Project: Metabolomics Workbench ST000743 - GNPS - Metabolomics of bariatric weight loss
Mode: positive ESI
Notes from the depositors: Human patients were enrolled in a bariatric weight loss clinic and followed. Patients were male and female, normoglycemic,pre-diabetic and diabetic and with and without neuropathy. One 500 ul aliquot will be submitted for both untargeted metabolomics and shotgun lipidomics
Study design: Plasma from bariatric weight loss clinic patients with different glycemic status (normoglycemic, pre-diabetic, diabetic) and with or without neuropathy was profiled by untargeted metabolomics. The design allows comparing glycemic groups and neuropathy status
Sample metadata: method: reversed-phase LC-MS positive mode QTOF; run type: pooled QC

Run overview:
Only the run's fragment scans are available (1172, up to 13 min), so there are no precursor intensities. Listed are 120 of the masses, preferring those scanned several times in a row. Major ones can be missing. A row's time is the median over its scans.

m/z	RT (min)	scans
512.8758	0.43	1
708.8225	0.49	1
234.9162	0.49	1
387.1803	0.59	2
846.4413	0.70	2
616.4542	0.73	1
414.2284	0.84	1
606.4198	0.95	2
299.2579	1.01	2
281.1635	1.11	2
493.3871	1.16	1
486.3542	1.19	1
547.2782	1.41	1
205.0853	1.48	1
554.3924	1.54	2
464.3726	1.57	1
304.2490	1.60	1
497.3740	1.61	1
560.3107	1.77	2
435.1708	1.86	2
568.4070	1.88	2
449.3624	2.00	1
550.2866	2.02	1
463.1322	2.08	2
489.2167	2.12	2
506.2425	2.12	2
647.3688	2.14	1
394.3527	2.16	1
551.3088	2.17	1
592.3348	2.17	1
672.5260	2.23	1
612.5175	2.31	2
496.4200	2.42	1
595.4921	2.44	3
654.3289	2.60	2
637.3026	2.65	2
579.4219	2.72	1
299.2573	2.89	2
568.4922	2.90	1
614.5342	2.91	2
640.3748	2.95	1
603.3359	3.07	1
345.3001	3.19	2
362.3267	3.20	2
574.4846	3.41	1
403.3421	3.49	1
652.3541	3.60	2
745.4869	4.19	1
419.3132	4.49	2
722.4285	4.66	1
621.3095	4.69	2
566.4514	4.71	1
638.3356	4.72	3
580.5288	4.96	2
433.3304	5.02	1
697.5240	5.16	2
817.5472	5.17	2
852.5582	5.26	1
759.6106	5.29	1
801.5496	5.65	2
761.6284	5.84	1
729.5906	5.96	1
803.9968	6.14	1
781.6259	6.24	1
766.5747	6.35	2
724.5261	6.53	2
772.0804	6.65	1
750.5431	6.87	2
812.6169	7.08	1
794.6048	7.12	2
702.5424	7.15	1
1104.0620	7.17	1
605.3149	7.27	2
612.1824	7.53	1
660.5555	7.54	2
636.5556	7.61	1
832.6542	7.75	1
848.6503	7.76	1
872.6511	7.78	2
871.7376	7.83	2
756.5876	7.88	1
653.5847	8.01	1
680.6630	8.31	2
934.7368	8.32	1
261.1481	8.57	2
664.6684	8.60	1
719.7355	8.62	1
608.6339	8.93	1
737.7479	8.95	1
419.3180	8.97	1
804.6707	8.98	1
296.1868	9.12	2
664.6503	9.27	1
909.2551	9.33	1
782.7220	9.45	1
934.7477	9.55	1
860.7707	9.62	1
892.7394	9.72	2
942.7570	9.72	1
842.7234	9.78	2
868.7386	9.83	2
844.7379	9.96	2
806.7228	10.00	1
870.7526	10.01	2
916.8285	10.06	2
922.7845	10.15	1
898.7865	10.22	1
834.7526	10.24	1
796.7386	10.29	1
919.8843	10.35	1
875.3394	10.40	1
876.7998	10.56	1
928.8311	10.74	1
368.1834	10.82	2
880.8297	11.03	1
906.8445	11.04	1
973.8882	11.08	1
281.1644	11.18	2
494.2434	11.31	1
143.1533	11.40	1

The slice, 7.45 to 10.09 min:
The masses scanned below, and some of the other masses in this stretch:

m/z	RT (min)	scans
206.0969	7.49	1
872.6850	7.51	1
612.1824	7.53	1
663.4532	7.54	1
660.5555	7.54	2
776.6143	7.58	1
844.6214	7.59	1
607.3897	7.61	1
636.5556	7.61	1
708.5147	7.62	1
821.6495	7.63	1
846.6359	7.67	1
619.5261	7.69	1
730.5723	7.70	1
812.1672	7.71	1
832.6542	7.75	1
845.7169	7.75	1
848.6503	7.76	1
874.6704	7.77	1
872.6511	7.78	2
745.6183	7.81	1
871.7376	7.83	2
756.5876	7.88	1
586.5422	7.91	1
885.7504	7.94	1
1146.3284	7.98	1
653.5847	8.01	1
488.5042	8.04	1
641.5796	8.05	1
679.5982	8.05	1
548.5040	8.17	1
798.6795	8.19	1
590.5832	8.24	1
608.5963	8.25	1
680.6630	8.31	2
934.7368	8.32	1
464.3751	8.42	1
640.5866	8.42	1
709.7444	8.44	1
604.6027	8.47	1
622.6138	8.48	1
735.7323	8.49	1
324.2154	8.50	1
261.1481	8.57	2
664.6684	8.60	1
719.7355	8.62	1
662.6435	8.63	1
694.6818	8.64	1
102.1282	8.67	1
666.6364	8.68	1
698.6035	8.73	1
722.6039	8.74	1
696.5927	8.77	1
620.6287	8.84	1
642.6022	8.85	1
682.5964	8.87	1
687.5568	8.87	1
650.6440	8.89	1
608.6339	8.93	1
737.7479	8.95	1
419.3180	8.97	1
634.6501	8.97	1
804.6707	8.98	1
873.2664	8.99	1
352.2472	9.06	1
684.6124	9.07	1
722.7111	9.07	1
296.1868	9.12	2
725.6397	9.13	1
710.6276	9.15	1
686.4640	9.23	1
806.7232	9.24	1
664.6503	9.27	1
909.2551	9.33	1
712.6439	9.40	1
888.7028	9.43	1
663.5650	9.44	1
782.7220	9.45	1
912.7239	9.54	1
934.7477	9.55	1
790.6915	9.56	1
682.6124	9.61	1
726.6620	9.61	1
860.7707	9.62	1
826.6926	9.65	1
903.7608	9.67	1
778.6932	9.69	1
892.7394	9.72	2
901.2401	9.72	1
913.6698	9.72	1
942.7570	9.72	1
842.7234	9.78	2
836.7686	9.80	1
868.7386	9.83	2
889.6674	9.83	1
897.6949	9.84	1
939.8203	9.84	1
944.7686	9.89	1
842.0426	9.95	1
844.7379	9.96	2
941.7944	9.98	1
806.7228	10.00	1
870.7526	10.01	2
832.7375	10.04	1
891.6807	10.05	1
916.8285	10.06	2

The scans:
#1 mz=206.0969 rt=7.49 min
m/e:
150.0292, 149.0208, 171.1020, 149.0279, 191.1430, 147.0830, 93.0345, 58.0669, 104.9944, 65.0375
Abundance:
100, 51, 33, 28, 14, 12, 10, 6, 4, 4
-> No confident match or formula.

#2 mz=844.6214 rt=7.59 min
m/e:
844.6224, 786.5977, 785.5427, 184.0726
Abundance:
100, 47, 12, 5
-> Ion formula probably C48H88NNaO7P+.

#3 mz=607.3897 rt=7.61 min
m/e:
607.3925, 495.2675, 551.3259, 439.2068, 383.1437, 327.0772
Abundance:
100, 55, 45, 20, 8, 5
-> Ion C38H56O4P+, likely [M+H]+ of C38H55O4P; structure open. (p = 0.87). Class: Organic phosphoric acids and derivatives.
Ranked candidates for C38H55O4P [M+H]+:
- CC(C)(C)c1ccc(OP(=O)(Oc2ccc(C(C)(C)C)cc2C(C)(C)C)Oc2ccc(C(C)(C)C)cc2C(C)(C)C)cc1 (in silico): 0.16
- (2-tert-butylphenyl) bis(2,4-ditert-butylphenyl) phosphate, CC(C)(C)c1ccc(OP(=O)(Oc2ccccc2C(C)(C)C)Oc2ccc(C(C)(C)C)cc2C(C)(C)C)c(C(C)(C)C)c1: 0.04
- not listed: 0.80
Peaks:
- 327.0772: C18H16O4P+
- 495.2675: C30H40O4P+
- 551.3259: C34H48O4P+ loss of C4H8
- 607.3925: C38H56O4P+ (precursor)

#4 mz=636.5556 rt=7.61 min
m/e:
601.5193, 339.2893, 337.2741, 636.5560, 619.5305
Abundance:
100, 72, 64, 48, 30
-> DG 18:1_18:2, C39H70O5, [M+NH4]+; diacylglycerol by its class-specific fragments. Chain lengths come from the fragments; sn-positions and double-bond positions are open.
Peaks:
- 337.2741: C21H37O3+
- 339.2893: C21H39O3+
- 601.5193: C39H69O4+ loss of H2O + NH3
- 619.5305: C39H71O5+ loss of NH3
- 636.5560: C39H74NO5+ (precursor)

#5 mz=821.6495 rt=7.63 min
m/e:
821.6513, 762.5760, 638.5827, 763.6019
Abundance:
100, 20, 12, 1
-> Probably SM 41:2;O2, C46H91N2O6P, as [M+Na]+. (p = 0.88).
Peaks:
- 762.5760: C43H82NNaO6P+ loss of C3H9N
- 821.6513: C46H91N2NaO6P+ (precursor)

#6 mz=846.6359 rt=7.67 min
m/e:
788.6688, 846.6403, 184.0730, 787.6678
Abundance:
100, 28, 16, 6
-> Ion formula probably C48H90NNaO7P+. This ion alone may not settle the call. Some main peaks are unassigned, so the spectrum may be mixed.

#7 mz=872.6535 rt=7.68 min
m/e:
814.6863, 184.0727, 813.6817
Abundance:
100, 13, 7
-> Ion formula probably C50H92NNaO7P+. Some main peaks are unassigned, so the spectrum may be mixed.

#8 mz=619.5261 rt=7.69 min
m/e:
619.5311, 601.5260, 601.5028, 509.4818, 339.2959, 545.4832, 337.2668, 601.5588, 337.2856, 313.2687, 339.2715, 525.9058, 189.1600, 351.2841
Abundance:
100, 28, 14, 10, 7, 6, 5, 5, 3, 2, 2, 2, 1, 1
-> Appears at about the same time as scan 4, and the two masses fit one molecule, C39H70O5, as [M+NH4]+ there and [M+H]+ here. The ion is then C39H71O5+.

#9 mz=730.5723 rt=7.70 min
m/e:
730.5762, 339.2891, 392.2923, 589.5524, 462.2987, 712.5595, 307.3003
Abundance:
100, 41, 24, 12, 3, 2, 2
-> Tentatively the lipid PE O-36:2 (C41H80NO7P, [M+H]+). (p = 0.55).
Peaks:
- 307.3003: C21H39O+
- 339.2891: C21H39O3+
- 462.2987: C23H45NO6P+
- 589.5524: C39H73O3+
- 712.5595: C41H79NO6P+ loss of H2O
- 730.5762: C41H81NO7P+ (precursor)

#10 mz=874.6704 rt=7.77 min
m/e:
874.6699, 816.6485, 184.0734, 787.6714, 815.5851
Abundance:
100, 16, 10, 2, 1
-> Ion formula probably C52H93NO7P+.

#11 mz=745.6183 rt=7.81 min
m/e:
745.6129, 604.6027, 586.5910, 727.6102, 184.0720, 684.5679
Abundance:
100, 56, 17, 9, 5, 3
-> Formula candidates: C42H86N2O6P+ 0.61. The first would be C42H85N2O6P as [M+H]+. Assuming C42H86N2O6P+: fragment formulas: 727.6102 C42H84N2O5P+, 684.5679 C40H79NO5P+, 604.6027 C40H78NO2+, 586.5910 C40H76NO+. Mass differences fit H2O to 727.6102, C2H8NO4P to 604.6027.

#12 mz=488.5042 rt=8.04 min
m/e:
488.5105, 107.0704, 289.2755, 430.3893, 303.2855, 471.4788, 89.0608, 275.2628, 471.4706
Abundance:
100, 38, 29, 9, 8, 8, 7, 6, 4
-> Mass differences fit NH3 to 471.4788. Fragments with one fitting formula: 107.0704 C4H11O3+.

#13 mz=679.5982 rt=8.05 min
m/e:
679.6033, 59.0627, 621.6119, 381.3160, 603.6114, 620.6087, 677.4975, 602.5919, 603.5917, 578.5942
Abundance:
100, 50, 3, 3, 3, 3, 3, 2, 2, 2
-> Composition C41H79N2O5+; not identified further. This ion alone may not settle the call.

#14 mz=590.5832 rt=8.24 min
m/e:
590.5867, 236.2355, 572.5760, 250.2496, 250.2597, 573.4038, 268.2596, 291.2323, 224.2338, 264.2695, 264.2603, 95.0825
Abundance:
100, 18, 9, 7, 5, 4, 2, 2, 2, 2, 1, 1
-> Ion formula probably C39H76NO2+. A better scan would help confirm this.

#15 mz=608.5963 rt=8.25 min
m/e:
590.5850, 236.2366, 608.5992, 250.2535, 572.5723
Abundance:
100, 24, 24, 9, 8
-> Tentatively the lipid Cer 39:1;O2 (C39H77NO3, [M+H]+). (p = 0.62).
Peaks:
- 236.2366: C16H30N+
- 250.2535: C17H32N+
- 590.5850: C39H76NO2+ loss of H2O
- 608.5992: C39H78NO3+ (precursor)

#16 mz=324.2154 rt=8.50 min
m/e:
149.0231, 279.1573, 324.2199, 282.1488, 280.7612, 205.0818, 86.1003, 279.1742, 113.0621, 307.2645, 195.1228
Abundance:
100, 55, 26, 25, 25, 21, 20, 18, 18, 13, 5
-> Formula candidates: C18H30NO4+ 0.16. Mass differences fit C2H7N to 279.1573.

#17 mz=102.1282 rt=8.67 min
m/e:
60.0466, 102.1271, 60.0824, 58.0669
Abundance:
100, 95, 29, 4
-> Ion formula probably C6H16N+. Some main peaks are unassigned, so the spectrum may be mixed.

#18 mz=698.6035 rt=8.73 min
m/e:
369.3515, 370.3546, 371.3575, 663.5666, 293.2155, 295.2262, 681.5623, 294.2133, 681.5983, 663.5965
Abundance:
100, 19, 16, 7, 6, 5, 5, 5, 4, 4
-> Ion C45H80NO4+, likely [M+NH4]+ of C45H76O4; structure open. A better scan would help confirm this. (p = 0.77).
Peaks:
- 295.2262: C18H31O3+
- 369.3515: C27H45+
- 663.5666: C45H75O3+ loss of H2O + NH3

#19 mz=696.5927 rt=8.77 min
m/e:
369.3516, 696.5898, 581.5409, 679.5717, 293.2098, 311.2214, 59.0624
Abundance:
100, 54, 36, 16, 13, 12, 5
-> Ion C45H78NO4+, likely [M+NH4]+ of C45H74O4; structure open. (p = 0.89). Class: Steroids and steroid derivatives. A better scan would help confirm this.
Peaks:
- 293.2098: C18H29O3+
- 311.2214: C18H31O4+
- 369.3516: C27H45+
- 696.5898: C45H78NO4+ (precursor)

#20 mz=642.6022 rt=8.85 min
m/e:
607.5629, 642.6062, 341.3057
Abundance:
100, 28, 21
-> Ion formula probably C39H80NO5+.
Peaks:
- 341.3057: C21H41O3+
- 607.5629: C39H75O4+ loss of H2O + NH3
- 642.6062: C39H80NO5+ (precursor)

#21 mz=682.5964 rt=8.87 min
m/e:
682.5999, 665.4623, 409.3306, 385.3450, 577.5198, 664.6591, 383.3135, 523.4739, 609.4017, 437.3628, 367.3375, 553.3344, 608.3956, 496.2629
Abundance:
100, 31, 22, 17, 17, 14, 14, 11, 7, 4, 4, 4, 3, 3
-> [M+NH4]+ of TG 38:1, C41H76O6 (rule-based lipid annotation).
Peaks:
- 367.3375: C27H43+
- 383.3135: C23H43O4+
- 409.3306: C25H45O4+
- 437.3628: C27H49O4+
- 523.4739: C33H63O4+
- 577.5198: C37H69O4+
- 682.5999: C41H80NO6+ (precursor)

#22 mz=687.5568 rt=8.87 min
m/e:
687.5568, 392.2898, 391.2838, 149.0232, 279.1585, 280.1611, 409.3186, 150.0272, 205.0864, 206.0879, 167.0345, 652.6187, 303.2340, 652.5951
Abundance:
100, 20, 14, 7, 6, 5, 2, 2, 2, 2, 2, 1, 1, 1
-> Comes out with scan 21, and the two masses fit one molecule, C41H76O6, as [M+NH4]+ there and [M+Na]+ here. That would make the ion C41H76NaO6+.
Peaks:
- 149.0232: C8H5O3+
- 167.0345: C8H7O4+
- 205.0864: C12H13O3+
- 279.1585: C16H23O4+
- 687.5568: C41H76NaO6+ (precursor)

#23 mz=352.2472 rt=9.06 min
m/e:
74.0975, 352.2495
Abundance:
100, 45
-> Composition C20H34NO4+; not identified further. A better scan would help confirm this.

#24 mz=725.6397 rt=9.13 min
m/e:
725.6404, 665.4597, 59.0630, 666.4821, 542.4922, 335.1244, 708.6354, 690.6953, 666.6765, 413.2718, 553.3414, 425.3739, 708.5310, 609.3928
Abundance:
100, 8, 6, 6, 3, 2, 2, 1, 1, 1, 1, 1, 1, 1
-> Composition C43H85N2O6+; not identified further. This ion alone may not settle the call.

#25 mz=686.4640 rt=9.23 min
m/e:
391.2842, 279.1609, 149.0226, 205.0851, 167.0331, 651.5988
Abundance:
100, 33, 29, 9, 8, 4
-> Ion formula probably C40H64NO8+. This ion alone may not settle the call. (p = 0.56).
Peaks:
- 149.0226: C8H5O3+
- 167.0331: C8H7O4+
- 205.0851: C12H13O3+
- 279.1609: C19H21NO+•
- 391.2842: C24H39O4+

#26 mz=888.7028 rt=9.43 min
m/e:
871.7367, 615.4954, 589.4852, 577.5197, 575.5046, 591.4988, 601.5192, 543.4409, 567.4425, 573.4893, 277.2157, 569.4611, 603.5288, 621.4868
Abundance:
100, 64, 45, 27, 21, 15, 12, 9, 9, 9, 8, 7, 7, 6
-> Composition C57H94NO6+; not identified further. (p = 0.98). Class: Glycerolipids.
Peaks:
- 277.2157: C18H29O2+
- 543.4409: C35H59O4+
- 567.4425: C37H59O4+
- 573.4893: C37H65O4+
- 575.5046: C37H67O4+
- 577.5197: C37H69O4+
- 591.4988: C37H67O5+
- 601.5192: C39H69O4+
- 615.4954: C39H67O5+
- 621.4868: C41H65O4+

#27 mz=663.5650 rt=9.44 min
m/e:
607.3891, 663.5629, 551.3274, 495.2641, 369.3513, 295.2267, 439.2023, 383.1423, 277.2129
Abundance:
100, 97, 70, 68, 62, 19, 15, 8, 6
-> Ion C45H75O3+, likely [M+H]+ of C45H74O3; structure open.

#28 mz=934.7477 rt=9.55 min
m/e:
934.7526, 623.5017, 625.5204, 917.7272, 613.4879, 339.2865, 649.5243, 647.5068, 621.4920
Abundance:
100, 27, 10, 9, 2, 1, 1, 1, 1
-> Ion C59H100NO7+, likely [M+NH4]+ of C59H96O7; structure open. (p = 0.89). Class: Glycerolipids.
Peaks:
- 623.5017: C41H67O4+
- 625.5204: C41H69O4+
- 647.5068: C43H67O4+
- 917.7272: C59H97O7+ loss of NH3
- 934.7526: C59H100NO7+ (precursor)

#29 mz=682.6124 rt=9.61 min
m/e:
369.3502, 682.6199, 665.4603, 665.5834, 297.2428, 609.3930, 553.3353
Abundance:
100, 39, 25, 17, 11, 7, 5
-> Probably CE 18:2;O, C45H76O3, as [M+NH4]+. A better scan would help confirm this. (p = 0.87).
Peaks:
- 297.2428: C18H33O3+
- 369.3502: C27H45+
- 665.5834: C45H77O3+ loss of NH3
- 682.6199: C45H80NO3+ (precursor)

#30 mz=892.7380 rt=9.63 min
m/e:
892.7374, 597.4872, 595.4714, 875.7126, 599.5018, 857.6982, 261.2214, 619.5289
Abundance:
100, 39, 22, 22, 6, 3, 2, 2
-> triacylglycerol; TG 54:8; C57H94O6; [M+NH4]+.
Peaks:
- 261.2214: C18H29O+
- 595.4714: C39H63O4+
- 597.4872: C39H65O4+
- 599.5018: C39H67O4+
- 619.5289: C39H71O5+
- 857.6982: C57H93O5+ loss of H2O + NH3
- 875.7126: C57H95O6+ loss of NH3
- 892.7374: C57H98NO6+ (precursor)

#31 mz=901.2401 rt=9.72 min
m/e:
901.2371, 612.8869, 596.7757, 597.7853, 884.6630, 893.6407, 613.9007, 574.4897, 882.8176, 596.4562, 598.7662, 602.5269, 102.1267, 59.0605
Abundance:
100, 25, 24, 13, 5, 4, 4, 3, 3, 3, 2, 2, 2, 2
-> Fragments with one fitting formula: 102.1267 C6H16N+, 59.0605 C2H7N2+.

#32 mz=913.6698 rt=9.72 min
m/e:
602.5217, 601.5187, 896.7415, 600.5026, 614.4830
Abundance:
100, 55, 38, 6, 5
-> Appears at about the same time as scan 30, and together they fit one molecule, C57H94O6, as [M+NH4]+ there and [M+K]+ here. So this ion is probably C57H94KO6+.
Peaks:
- 601.5187: C39H69O4+
- 602.5217: C41H71K+•

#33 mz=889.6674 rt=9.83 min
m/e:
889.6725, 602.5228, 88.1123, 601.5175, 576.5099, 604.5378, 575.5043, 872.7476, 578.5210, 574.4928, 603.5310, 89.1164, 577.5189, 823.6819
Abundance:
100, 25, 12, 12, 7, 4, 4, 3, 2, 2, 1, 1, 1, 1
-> Ion formula probably C55H94KO6+.
Peaks:
- 575.5043: C37H67O4+
- 576.5099: C37H68O4+•
- 577.5189: C37H69O4+
- 601.5175: C39H69O4+
- 602.5228: C39H70O4+•
- 603.5310: C39H71O4+
- 823.6819: C53H91O6+ loss of C2H3K
- 889.6725: C55H94KO6+ (precursor)

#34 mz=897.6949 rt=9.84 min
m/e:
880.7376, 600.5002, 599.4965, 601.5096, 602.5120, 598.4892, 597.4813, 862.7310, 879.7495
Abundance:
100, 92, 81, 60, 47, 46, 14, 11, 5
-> Composition C57H94NaO6+; not identified further. This ion alone may not settle the call.

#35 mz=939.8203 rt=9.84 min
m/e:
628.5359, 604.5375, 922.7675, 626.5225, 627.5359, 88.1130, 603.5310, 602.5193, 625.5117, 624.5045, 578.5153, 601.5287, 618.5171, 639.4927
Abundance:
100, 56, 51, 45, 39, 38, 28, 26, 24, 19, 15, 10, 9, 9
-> Composition C57H111O9+; not identified further.

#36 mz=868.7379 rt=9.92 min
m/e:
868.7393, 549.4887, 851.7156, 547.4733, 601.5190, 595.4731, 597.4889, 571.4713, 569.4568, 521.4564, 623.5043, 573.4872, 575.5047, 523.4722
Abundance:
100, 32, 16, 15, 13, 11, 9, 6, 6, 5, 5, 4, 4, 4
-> [M+NH4]+ of TG 52:6, C55H94O6 (rule-based lipid annotation).
Peaks:
- 521.4564: C33H61O4+
- 523.4722: C33H63O4+
- 547.4733: C35H63O4+
- 549.4887: C35H65O4+
- 569.4568: C37H61O4+
- 571.4713: C37H63O4+
- 573.4872: C37H65O4+
- 575.5047: C37H67O4+
- 595.4731: C39H63O4+
- 597.4889: C39H65O4+
- 601.5190: C39H69O4+
- 623.5043: C41H67O4+
- 851.7156: C55H95O6+ loss of NH3
- 868.7393: C55H98NO6+ (precursor)

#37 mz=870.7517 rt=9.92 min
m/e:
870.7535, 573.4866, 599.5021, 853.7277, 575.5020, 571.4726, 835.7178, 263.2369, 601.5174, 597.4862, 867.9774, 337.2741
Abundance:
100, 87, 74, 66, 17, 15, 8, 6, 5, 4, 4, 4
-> Level 3: TG 52:5 | C55H96O6 | [M+NH4]+. Sum composition; the individual chains are not resolved.
Peaks:
- 263.2369: C18H31O+
- 337.2741: C21H37O3+
- 571.4726: C37H63O4+
- 573.4866: C37H65O4+
- 575.5020: C37H67O4+
- 597.4862: C39H65O4+
- 599.5021: C39H67O4+
- 601.5174: C39H69O4+
- 835.7178: C55H95O5+ loss of H2O + NH3
- 853.7277: C55H97O6+ loss of NH3
- 870.7535: C55H100NO6+ (precursor)

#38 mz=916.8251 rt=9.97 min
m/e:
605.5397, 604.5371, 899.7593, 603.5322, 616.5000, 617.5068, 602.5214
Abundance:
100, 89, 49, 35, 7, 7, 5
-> Composition C58H108NO6+; not identified further. The selected precursor is its M+2 isotope peak.

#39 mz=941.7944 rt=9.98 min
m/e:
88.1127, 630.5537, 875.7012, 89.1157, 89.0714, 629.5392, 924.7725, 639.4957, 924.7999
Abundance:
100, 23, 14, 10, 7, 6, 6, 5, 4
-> Fragments with one fitting formula: 89.0714 C3H9N2O+, 88.1127 C5H14N+.

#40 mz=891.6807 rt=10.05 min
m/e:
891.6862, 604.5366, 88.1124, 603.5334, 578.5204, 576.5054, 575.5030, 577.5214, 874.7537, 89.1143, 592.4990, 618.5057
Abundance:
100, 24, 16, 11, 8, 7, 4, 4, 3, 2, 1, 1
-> Elutes with scan 37, and the two masses fit one molecule, C55H96O6, as [M+NH4]+ there and [M+K]+ here. That would make the ion C55H96KO6+.
Peaks:
- 575.5030: C37H67O4+
- 576.5054: C39H69K+•
- 577.5214: C37H69O4+
- 578.5204: C39H71K+•
- 603.5334: C39H71O4+
- 604.5366: C41H73K+•
- 891.6862: C55H96KO6+ (precursor)

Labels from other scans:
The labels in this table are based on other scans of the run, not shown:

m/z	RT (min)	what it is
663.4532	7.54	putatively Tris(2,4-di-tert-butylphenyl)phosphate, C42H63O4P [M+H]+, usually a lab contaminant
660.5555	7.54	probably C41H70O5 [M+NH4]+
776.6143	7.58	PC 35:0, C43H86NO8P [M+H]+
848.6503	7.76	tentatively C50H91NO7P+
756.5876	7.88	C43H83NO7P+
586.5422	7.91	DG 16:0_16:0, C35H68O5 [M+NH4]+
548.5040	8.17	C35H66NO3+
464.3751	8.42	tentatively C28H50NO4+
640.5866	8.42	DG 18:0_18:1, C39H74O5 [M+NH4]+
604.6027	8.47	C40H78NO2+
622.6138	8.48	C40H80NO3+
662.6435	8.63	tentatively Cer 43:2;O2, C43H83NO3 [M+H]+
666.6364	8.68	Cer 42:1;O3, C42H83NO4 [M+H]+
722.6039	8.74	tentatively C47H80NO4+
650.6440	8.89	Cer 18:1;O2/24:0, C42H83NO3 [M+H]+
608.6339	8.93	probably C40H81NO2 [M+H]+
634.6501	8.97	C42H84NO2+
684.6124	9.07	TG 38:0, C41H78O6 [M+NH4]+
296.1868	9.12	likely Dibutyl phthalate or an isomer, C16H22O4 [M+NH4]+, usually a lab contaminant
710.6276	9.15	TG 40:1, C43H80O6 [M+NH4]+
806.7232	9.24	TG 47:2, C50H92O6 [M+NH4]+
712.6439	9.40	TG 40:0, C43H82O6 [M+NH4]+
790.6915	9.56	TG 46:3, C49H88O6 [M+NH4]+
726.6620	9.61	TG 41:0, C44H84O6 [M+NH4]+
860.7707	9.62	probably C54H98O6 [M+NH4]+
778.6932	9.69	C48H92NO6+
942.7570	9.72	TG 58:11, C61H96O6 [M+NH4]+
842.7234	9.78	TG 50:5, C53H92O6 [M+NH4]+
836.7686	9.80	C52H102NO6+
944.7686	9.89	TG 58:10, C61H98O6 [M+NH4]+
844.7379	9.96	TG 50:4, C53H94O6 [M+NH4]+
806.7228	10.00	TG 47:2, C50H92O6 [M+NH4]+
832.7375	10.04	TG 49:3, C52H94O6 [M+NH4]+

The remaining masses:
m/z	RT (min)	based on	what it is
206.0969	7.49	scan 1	unknown
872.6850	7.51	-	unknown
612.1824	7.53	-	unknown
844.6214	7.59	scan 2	tentatively C48H88NNaO7P+
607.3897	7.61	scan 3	probably C38H55O4P [M+H]+
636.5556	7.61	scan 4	DG 18:1_18:2, C39H70O5 [M+NH4]+
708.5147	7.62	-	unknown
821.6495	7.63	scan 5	likely SM 41:2;O2, C46H91N2O6P [M+Na]+
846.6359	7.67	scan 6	tentatively C48H90NNaO7P+ (the spectrum may be mixed)
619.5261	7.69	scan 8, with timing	probably [M+H]+ of the molecule that gives 636.5556 (DG 18:1_18:2)
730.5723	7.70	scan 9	tentatively PE O-36:2, C41H80NO7P [M+H]+
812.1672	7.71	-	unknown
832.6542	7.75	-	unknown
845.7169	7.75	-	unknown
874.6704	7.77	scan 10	tentatively C52H93NO7P+
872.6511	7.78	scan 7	tentatively C50H92NNaO7P+ (the spectrum may be mixed)
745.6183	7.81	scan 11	unknown
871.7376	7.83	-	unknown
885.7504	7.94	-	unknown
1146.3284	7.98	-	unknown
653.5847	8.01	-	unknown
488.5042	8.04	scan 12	unknown
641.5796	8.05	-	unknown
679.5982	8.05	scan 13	probably C41H79N2O5+
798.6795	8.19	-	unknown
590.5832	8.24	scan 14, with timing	probably [M+H-H2O]+ of the molecule that gives 608.5963 (tentatively Cer 39:1;O2)
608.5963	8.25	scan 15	tentatively Cer 39:1;O2, C39H77NO3 [M+H]+
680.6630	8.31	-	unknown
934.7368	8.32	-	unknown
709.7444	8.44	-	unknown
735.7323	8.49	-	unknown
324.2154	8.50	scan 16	unknown
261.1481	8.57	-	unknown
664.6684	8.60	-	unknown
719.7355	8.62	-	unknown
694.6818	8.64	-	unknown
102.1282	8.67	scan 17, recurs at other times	tentatively C6H16N+ (the spectrum may be mixed) (perhaps background, or a peak's tail)
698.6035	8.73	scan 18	probably C45H76O4 [M+NH4]+
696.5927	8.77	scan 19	probably C45H74O4 [M+NH4]+
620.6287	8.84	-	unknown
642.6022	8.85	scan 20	tentatively C39H80NO5+
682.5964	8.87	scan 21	TG 38:1, C41H76O6 [M+NH4]+
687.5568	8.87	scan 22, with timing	probably [M+Na]+ of the molecule that gives 682.5964 (TG 38:1)
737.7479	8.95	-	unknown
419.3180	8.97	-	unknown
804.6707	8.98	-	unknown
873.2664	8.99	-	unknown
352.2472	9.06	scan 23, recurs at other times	probably C20H34NO4+ (perhaps background, or a peak's tail)
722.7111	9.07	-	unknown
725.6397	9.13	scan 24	probably C43H85N2O6+
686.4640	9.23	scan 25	tentatively C40H64NO8+
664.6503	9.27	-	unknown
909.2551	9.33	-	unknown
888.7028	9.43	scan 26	C57H94NO6+
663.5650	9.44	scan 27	probably C45H74O3 [M+H]+
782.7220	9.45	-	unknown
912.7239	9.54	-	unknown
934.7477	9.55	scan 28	probably C59H96O7 [M+NH4]+
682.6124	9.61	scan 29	likely CE 18:2;O, C45H76O3 [M+NH4]+
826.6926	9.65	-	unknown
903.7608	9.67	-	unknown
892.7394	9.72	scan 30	TG 54:8, C57H94O6 [M+NH4]+
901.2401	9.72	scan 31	unknown
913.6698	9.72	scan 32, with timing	probably [M+K]+ of the molecule that gives 892.7394 (TG 54:8)
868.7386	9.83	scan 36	TG 52:6, C55H94O6 [M+NH4]+
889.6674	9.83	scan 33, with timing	probably [M+K]+ of the molecule that gives 868.7386 (TG 52:6)
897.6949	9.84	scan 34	probably C57H94NaO6+
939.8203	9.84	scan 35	probably C57H111O9+
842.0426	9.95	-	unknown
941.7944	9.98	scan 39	unknown
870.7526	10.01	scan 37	TG 52:5, C55H96O6 [M+NH4]+
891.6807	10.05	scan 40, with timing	probably [M+K]+ of the molecule that gives 870.7526 (TG 52:5)
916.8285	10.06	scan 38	perhaps an isotope peak of C58H108NO6+

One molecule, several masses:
- At 7.61 min, 2 masses probably come from one molecule, DG 18:1_18:2 (C39H70O5): 636.5556 [M+NH4]+ and 619.5261 [M+H]+.
- At 8.25 min, 2 masses probably come from one molecule, tentatively Cer 39:1;O2 (C39H77NO3): 608.5963 [M+H]+ and 590.5832 [M+H-H2O]+.
- At 8.87 min, 2 masses probably come from one molecule, TG 38:1 (C41H76O6): 682.5964 [M+NH4]+ and 687.5568 [M+Na]+.
- At 9.72 min, 2 masses probably come from one molecule, TG 54:8 (C57H94O6): 892.7394 [M+NH4]+ and 913.6698 [M+K]+.
- At 9.83 min, 2 masses probably come from one molecule, TG 52:6 (C55H94O6): 868.7386 [M+NH4]+ and 889.6674 [M+K]+.
- At 10.01 min, 2 masses probably come from one molecule, TG 52:5 (C55H96O6): 870.7526 [M+NH4]+ and 891.6807 [M+K]+.